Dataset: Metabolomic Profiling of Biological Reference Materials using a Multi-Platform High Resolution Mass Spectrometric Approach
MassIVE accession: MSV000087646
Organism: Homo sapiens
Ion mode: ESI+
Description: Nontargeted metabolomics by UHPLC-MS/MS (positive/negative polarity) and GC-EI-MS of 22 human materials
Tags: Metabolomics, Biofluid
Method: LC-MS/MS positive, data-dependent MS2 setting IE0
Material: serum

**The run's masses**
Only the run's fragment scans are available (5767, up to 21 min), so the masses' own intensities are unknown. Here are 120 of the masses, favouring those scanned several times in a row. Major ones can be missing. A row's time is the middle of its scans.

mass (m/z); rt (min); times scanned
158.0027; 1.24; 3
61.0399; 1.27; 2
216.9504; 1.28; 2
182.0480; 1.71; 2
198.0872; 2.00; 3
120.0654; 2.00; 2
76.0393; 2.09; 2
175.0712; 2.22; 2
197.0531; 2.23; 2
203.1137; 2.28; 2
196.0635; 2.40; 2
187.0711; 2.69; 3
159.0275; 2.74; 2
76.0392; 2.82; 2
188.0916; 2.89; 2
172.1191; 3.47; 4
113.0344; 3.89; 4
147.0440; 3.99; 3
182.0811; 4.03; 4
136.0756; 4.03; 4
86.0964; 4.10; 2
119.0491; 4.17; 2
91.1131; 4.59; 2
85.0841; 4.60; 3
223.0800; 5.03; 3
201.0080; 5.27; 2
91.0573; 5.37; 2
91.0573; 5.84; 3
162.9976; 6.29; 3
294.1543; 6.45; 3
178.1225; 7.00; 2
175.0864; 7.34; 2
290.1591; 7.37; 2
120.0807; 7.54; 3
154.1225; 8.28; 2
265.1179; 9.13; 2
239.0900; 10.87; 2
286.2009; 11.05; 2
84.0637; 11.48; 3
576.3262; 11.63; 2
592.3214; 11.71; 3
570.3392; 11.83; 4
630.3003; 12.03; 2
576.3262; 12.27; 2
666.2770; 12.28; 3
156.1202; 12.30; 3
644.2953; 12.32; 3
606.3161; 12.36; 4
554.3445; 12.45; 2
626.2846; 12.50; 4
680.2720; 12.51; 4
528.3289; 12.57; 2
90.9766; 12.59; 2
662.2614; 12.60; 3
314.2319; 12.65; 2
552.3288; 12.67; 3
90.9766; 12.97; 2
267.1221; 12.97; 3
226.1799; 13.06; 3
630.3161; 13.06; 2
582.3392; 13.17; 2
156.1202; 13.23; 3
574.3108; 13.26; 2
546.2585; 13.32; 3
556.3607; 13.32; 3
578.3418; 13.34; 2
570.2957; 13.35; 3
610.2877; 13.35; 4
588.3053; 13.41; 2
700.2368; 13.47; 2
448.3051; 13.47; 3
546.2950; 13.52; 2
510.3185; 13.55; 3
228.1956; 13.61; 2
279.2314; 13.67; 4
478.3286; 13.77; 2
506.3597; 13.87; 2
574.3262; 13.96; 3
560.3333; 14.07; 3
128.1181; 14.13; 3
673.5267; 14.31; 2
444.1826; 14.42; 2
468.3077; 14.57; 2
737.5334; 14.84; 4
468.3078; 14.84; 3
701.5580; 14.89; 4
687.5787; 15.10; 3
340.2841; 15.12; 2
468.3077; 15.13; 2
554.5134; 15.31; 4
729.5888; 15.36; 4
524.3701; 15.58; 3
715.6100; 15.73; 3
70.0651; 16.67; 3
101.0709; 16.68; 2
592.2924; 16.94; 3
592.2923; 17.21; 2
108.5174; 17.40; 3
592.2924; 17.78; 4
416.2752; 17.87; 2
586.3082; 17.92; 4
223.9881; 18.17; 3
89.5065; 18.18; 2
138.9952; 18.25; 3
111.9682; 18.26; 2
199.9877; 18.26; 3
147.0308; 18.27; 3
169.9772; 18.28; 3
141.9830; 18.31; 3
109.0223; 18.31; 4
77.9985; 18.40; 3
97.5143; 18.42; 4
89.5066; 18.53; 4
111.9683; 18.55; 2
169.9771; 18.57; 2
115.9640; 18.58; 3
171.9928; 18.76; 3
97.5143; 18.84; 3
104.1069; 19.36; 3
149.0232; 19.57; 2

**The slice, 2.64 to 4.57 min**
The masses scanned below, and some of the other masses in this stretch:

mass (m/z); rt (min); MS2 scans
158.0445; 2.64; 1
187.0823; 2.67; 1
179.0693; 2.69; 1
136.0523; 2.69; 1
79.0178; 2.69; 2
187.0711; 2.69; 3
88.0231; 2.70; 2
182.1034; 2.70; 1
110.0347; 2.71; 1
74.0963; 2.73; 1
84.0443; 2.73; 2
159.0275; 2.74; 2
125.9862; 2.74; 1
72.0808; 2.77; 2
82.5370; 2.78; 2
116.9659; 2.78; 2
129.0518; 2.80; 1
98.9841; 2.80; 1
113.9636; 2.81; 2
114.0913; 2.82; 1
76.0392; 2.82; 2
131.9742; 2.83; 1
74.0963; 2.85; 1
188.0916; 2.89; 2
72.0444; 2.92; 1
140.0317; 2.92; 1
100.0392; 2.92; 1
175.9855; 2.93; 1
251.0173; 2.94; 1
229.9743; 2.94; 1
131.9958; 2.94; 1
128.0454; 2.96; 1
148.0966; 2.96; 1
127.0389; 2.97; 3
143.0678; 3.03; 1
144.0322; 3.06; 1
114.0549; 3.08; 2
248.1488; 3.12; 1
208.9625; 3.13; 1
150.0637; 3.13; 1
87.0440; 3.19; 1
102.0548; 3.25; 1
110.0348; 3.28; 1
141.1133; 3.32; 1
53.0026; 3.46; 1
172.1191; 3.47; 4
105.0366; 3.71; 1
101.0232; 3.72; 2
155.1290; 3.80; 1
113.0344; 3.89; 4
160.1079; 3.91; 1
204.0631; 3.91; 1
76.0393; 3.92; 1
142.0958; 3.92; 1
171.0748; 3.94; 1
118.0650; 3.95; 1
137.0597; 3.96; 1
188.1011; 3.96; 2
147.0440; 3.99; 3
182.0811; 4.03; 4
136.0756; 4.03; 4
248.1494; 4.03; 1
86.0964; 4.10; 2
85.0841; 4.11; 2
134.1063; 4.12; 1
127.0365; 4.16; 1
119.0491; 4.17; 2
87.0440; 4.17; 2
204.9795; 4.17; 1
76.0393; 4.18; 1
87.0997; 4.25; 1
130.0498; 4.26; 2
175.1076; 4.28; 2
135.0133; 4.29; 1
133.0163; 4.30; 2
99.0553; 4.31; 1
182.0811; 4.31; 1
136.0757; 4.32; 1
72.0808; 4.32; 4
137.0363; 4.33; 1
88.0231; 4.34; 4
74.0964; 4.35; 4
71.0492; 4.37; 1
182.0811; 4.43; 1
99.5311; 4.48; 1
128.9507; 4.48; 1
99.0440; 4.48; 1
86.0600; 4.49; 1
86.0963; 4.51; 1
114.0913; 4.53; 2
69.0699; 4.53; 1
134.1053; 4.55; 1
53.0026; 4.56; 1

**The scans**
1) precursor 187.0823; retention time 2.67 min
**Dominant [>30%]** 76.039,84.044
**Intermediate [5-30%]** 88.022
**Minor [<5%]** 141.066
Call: Tentative composition C6H11N4O3+.
Structure candidates for C6H10N4O3 [M+H]+, most likely first:
  0.14 2-(4-azidobutanoylamino)acetic acid, [N-]=[N+]=NCCCC(=O)NCC(=O)O
  0.05 2-amino-6-azido-5-oxohexanoic acid, [N-]=[N+]=NCC(=O)CCC(N)C(=O)O
  0.81 other
Peak formulas, by exact mass:
  m/z 76.039 C2H6NO2+
  m/z 84.044 C4H6NO+

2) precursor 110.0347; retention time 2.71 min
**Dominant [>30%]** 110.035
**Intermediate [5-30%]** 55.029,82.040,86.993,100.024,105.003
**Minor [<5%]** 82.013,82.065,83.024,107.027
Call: Tentative composition C4H4N3O+. This spectrum alone may not be enough to confirm it.
Structure candidates for C4H3N3O [M+H]+, most likely first:
  0.06 5-isocyanato-1H-imidazole, O=C=Nc1cnc[nH]1
  0.05 1,3,5-triazepin-6-one, O=c1cncncn1
  0.03 1,3,5-triazine-2-carbaldehyde, O=Cc1ncncn1
  0.86 other
Peak formulas, by exact mass:
  m/z 55.029 C2H3N2+
  m/z 82.040 C3H4N3+
  m/z 83.024 C3H3N2O+
  m/z 110.035 C4H4N3O+ precursor

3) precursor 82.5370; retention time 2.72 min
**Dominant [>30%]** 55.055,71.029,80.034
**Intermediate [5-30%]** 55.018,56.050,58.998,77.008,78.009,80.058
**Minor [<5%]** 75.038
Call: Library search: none. No formula scored well.

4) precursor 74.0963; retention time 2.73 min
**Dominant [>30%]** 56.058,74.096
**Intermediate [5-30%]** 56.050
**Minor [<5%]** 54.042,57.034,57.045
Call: Ion formula C4H12N+; adduct and structure open.

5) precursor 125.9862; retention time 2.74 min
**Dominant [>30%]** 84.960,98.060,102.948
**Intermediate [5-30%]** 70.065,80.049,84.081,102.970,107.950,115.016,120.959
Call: Reads as inorganic or metal-containing ion.

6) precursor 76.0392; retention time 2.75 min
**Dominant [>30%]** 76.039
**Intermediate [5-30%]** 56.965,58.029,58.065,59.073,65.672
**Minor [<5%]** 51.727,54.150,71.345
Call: Ion C2H6NO2+, likely [M+H]+ of C2H5NO2; structure open.

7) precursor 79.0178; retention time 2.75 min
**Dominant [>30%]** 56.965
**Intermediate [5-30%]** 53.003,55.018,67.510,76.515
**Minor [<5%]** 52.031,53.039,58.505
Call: Ion formula C5H3O+; adduct and structure open. This ion alone may not settle the call. Some main peaks are unassigned, so the spectrum may be mixed.

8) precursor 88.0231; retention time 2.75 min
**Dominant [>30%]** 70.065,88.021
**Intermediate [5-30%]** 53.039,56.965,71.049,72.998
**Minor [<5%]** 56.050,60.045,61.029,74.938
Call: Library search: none. No formula scored well.

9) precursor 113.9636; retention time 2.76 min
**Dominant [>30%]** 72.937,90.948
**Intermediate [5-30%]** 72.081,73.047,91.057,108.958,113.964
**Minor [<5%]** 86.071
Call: Probably not a sample metabolite as such: iron adduct ion, FeC2H4NO+.

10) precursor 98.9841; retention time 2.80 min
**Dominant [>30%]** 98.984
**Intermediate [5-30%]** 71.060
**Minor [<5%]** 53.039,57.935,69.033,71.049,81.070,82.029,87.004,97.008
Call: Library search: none. No formula scored well.

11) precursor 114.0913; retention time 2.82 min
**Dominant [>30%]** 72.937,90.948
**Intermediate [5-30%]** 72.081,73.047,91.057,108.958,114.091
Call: Tentative composition C6H12NO+. Some main peaks are unassigned, so the spectrum may be mixed.

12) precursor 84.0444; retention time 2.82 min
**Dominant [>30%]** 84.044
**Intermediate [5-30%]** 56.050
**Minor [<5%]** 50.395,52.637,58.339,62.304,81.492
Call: Ion C4H6NO+, likely [M+H]+ of C4H5NO; structure open. This scan alone may not settle the call.
Structure candidates for C4H5NO [M+H]+, most likely first:
  0.05 3-methylideneazetidin-2-one, C=C1CNC1=O
  0.04 allyl isocyanate, C=CCN=C=O
  0.03 3-ethenylaziridin-2-one, C=CC1NC1=O
  0.88 other
Peak formulas, by exact mass:
  m/z 56.050 C3H6N+
  m/z 84.044 C4H6NO+ precursor

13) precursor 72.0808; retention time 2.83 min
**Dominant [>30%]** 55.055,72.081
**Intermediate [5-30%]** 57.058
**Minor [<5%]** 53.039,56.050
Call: Ion formula C4H10N+; adduct and structure open.
Peak formulas, by exact mass:
  m/z 55.055 C4H7+
  m/z 56.050 C3H6N+
  m/z 72.081 C4H10N+ precursor

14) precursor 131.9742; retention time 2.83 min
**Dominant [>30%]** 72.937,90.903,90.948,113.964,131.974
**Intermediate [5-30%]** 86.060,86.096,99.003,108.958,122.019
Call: Probably not a sample metabolite as such: iron adduct ion, FeC2H6NO2+.

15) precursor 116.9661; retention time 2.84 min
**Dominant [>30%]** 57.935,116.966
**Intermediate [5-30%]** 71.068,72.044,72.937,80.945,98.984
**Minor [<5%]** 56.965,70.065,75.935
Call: Reads as inorganic or metal-containing ion.

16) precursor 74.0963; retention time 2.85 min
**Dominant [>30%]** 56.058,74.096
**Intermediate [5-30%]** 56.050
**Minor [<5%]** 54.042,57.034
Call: Ion formula C4H12N+; adduct and structure open.

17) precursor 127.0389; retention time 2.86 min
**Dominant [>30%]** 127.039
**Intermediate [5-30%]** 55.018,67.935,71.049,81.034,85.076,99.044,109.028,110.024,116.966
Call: Ion formula C6H7O3+; adduct and structure open.

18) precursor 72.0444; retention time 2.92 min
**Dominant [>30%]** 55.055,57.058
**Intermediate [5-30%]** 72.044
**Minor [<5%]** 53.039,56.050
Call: Tentative composition C3H6NO+. May be an in-source fragment. Some main peaks are unassigned, so the spectrum may be mixed.

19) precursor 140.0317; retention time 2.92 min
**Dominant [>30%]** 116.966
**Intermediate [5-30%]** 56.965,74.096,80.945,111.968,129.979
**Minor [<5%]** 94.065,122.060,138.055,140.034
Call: Tentative composition C4H7NNaO3+. This ion alone may not settle the call. Some main peaks are unassigned, so the spectrum may be mixed.

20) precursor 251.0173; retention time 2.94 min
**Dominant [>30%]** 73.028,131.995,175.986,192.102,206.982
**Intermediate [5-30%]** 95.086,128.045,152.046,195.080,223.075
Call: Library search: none. No formula scored well. Precursor loses C2H5NO2 to 175.986. Low-mass fragments fit 73.028 C3H5O2+.

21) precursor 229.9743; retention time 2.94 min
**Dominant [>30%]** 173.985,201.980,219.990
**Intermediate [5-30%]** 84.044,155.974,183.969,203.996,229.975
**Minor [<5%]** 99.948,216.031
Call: Reads as inorganic or metal-containing ion.

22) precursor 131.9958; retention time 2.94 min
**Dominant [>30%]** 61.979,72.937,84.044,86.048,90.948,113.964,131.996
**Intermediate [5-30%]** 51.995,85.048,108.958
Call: Tentative composition C3H3ClN3O+. May be an in-source fragment. Some main peaks are unassigned, so the spectrum may be mixed.

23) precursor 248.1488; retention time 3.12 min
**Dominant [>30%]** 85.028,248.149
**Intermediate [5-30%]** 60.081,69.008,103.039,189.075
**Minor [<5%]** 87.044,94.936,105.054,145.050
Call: acylcarnitine; CAR 4:0;O; C11H21NO5; [M+H]+.
Peak formulas, by exact mass:
  m/z 60.081 C3H10N+
  m/z 85.028 C4H5O2+
  m/z 87.044 C4H7O2+
  m/z 103.039 C4H7O3+
  m/z 145.050 C6H9O4+
  m/z 189.075 C8H13O5+
  m/z 248.149 C11H22NO5+ precursor

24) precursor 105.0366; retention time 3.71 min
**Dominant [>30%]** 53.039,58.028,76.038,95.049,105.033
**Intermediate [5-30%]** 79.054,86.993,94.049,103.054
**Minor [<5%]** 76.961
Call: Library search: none. No formula scored well.

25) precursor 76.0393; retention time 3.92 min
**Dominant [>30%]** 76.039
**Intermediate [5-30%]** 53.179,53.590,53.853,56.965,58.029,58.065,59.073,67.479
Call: Ion C2H6NO2+, likely [M+H]+ of C2H5NO2; structure open.

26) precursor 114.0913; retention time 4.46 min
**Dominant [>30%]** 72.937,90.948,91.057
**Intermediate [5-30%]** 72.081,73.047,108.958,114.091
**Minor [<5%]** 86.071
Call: Ion formula C6H12NO+; adduct and structure open. This ion alone may not settle the call. Some main peaks are unassigned, so the spectrum may be mixed.

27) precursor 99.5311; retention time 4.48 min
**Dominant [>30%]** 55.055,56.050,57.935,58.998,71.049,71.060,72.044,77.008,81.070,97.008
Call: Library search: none. No formula scored well.

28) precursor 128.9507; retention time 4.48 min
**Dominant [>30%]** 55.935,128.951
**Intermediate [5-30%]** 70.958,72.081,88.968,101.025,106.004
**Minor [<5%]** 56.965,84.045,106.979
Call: Reads as inorganic or metal-containing ion.

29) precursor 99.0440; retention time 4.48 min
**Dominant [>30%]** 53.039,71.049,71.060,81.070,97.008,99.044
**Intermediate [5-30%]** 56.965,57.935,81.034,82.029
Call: Ion formula C5H7O2+; adduct and structure open.

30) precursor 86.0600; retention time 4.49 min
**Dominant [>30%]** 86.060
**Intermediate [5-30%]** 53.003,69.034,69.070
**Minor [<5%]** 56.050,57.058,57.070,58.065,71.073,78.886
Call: Ion C4H8NO+, likely [M+H]+ of C4H7NO; structure open.

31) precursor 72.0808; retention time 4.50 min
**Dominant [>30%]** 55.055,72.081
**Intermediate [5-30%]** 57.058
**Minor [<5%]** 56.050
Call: Ion formula C4H10N+; adduct and structure open.
Peak formulas, by exact mass:
  m/z 55.055 C4H7+
  m/z 56.050 C3H6N+
  m/z 72.081 C4H10N+ precursor

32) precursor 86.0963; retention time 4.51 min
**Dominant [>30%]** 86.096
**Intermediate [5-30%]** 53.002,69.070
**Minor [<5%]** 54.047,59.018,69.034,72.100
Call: Ion formula C5H12N+; adduct and structure open. This scan alone may not settle the call.
Peak formulas, by exact mass:
  m/z 69.070 C5H9+
  m/z 86.096 C5H12N+ precursor

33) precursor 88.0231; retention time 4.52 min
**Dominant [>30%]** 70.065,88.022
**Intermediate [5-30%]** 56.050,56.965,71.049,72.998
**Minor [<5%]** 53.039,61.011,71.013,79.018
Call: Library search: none. No formula scored well. Low-mass fragments fit 56.050 C3H6N+.

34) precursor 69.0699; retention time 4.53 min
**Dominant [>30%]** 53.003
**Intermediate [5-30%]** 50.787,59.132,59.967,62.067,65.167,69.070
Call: Tentative composition C5H9+. This scan alone may not settle the call.

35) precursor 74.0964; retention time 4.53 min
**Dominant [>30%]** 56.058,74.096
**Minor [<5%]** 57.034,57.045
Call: Ion formula C4H12N+; adduct and structure open.

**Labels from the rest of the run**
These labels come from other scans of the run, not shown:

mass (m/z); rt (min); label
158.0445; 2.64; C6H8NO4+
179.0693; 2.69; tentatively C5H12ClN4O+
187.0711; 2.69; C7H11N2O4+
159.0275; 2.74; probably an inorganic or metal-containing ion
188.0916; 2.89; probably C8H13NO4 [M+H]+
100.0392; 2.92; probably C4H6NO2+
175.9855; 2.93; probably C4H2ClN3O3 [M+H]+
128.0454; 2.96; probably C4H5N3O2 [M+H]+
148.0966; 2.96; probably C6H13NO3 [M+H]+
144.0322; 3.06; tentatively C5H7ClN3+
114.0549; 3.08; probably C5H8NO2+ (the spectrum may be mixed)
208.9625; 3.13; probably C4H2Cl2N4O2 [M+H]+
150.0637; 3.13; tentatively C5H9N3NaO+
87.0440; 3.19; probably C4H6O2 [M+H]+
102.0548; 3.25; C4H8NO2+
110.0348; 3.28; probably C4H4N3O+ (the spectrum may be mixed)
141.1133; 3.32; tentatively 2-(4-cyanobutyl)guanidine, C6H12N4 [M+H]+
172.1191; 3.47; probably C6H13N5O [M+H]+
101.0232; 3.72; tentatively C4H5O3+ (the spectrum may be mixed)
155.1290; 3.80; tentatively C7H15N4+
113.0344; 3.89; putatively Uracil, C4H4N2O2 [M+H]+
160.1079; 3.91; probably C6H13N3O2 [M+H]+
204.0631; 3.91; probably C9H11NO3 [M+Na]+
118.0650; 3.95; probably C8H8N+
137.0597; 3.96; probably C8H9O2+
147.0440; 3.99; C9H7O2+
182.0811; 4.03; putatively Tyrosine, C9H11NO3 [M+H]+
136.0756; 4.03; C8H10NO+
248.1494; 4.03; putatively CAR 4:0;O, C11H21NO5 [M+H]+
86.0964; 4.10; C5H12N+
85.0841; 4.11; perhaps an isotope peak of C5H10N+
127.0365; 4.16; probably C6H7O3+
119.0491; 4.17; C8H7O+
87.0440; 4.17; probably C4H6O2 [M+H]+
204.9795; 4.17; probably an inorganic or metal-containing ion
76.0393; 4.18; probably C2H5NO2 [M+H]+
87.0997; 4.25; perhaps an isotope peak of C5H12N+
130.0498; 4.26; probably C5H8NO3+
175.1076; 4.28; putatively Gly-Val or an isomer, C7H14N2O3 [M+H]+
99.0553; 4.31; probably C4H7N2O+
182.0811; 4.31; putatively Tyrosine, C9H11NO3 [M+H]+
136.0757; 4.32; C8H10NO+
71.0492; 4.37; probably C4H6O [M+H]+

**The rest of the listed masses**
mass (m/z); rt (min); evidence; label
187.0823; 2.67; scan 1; tentatively C6H11N4O3+
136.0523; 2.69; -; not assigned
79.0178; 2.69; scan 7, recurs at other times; probably C5H3O+ (the spectrum may be mixed) (perhaps background, or a peak's tail)
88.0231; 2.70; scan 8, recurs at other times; not assigned (perhaps background, or a peak's tail)
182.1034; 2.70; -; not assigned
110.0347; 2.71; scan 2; tentatively C4H4N3O+
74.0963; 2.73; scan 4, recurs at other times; probably C4H12N+ (perhaps background, or a peak's tail)
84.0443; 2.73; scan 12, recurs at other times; probably C4H5NO [M+H]+ (perhaps background, or a peak's tail)
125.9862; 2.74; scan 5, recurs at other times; probably an inorganic or metal-containing ion (perhaps background, or a peak's tail)
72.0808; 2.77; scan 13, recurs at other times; C4H10N+ (perhaps background, or a peak's tail)
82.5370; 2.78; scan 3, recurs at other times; not assigned (perhaps background, or a peak's tail)
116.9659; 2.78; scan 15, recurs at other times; probably an inorganic or metal-containing ion (perhaps background, or a peak's tail)
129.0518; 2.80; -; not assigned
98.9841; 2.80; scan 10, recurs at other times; not assigned (perhaps background, or a peak's tail)
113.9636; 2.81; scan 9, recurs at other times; probably an iron adduct ion (perhaps background, or a peak's tail)
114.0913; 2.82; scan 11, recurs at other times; tentatively C6H12NO+ (the spectrum may be mixed) (perhaps background, or a peak's tail)
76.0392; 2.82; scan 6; probably C2H5NO2 [M+H]+
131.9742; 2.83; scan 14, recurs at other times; probably an iron adduct ion (perhaps background, or a peak's tail)
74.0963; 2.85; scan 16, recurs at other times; probably C4H12N+ (perhaps background, or a peak's tail)
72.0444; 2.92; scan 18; tentatively C3H6NO+ (the spectrum may be mixed)
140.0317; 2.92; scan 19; tentatively C4H7NNaO3+ (the spectrum may be mixed)
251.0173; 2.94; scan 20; not assigned
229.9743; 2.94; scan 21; probably an inorganic or metal-containing ion
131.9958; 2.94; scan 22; tentatively C3H3ClN3O+ (the spectrum may be mixed)
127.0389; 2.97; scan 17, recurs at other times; probably C6H7O3+ (perhaps background, or a peak's tail)
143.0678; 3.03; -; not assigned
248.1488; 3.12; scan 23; CAR 4:0;O, C11H21NO5 [M+H]+
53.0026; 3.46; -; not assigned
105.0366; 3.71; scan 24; not assigned
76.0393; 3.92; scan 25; probably C2H5NO2 [M+H]+
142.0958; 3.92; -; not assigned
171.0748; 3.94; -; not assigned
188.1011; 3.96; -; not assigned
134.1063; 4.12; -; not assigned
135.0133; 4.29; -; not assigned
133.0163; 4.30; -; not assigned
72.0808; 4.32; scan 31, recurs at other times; C4H10N+ (perhaps background, or a peak's tail)
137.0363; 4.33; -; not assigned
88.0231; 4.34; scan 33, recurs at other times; not assigned (perhaps background, or a peak's tail)
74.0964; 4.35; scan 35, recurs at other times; probably C4H12N+ (perhaps background, or a peak's tail)
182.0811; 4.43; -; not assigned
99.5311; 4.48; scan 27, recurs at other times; not assigned (perhaps background, or a peak's tail)
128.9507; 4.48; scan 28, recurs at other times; probably an inorganic or metal-containing ion (perhaps background, or a peak's tail)
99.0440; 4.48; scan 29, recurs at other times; probably C5H7O2+ (perhaps background, or a peak's tail)
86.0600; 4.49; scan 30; probably C4H7NO [M+H]+
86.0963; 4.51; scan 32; probably C5H12N+
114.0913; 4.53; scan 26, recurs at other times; probably C6H12NO+ (the spectrum may be mixed) (perhaps background, or a peak's tail)
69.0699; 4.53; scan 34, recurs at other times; tentatively C5H9+ (perhaps background, or a peak's tail)
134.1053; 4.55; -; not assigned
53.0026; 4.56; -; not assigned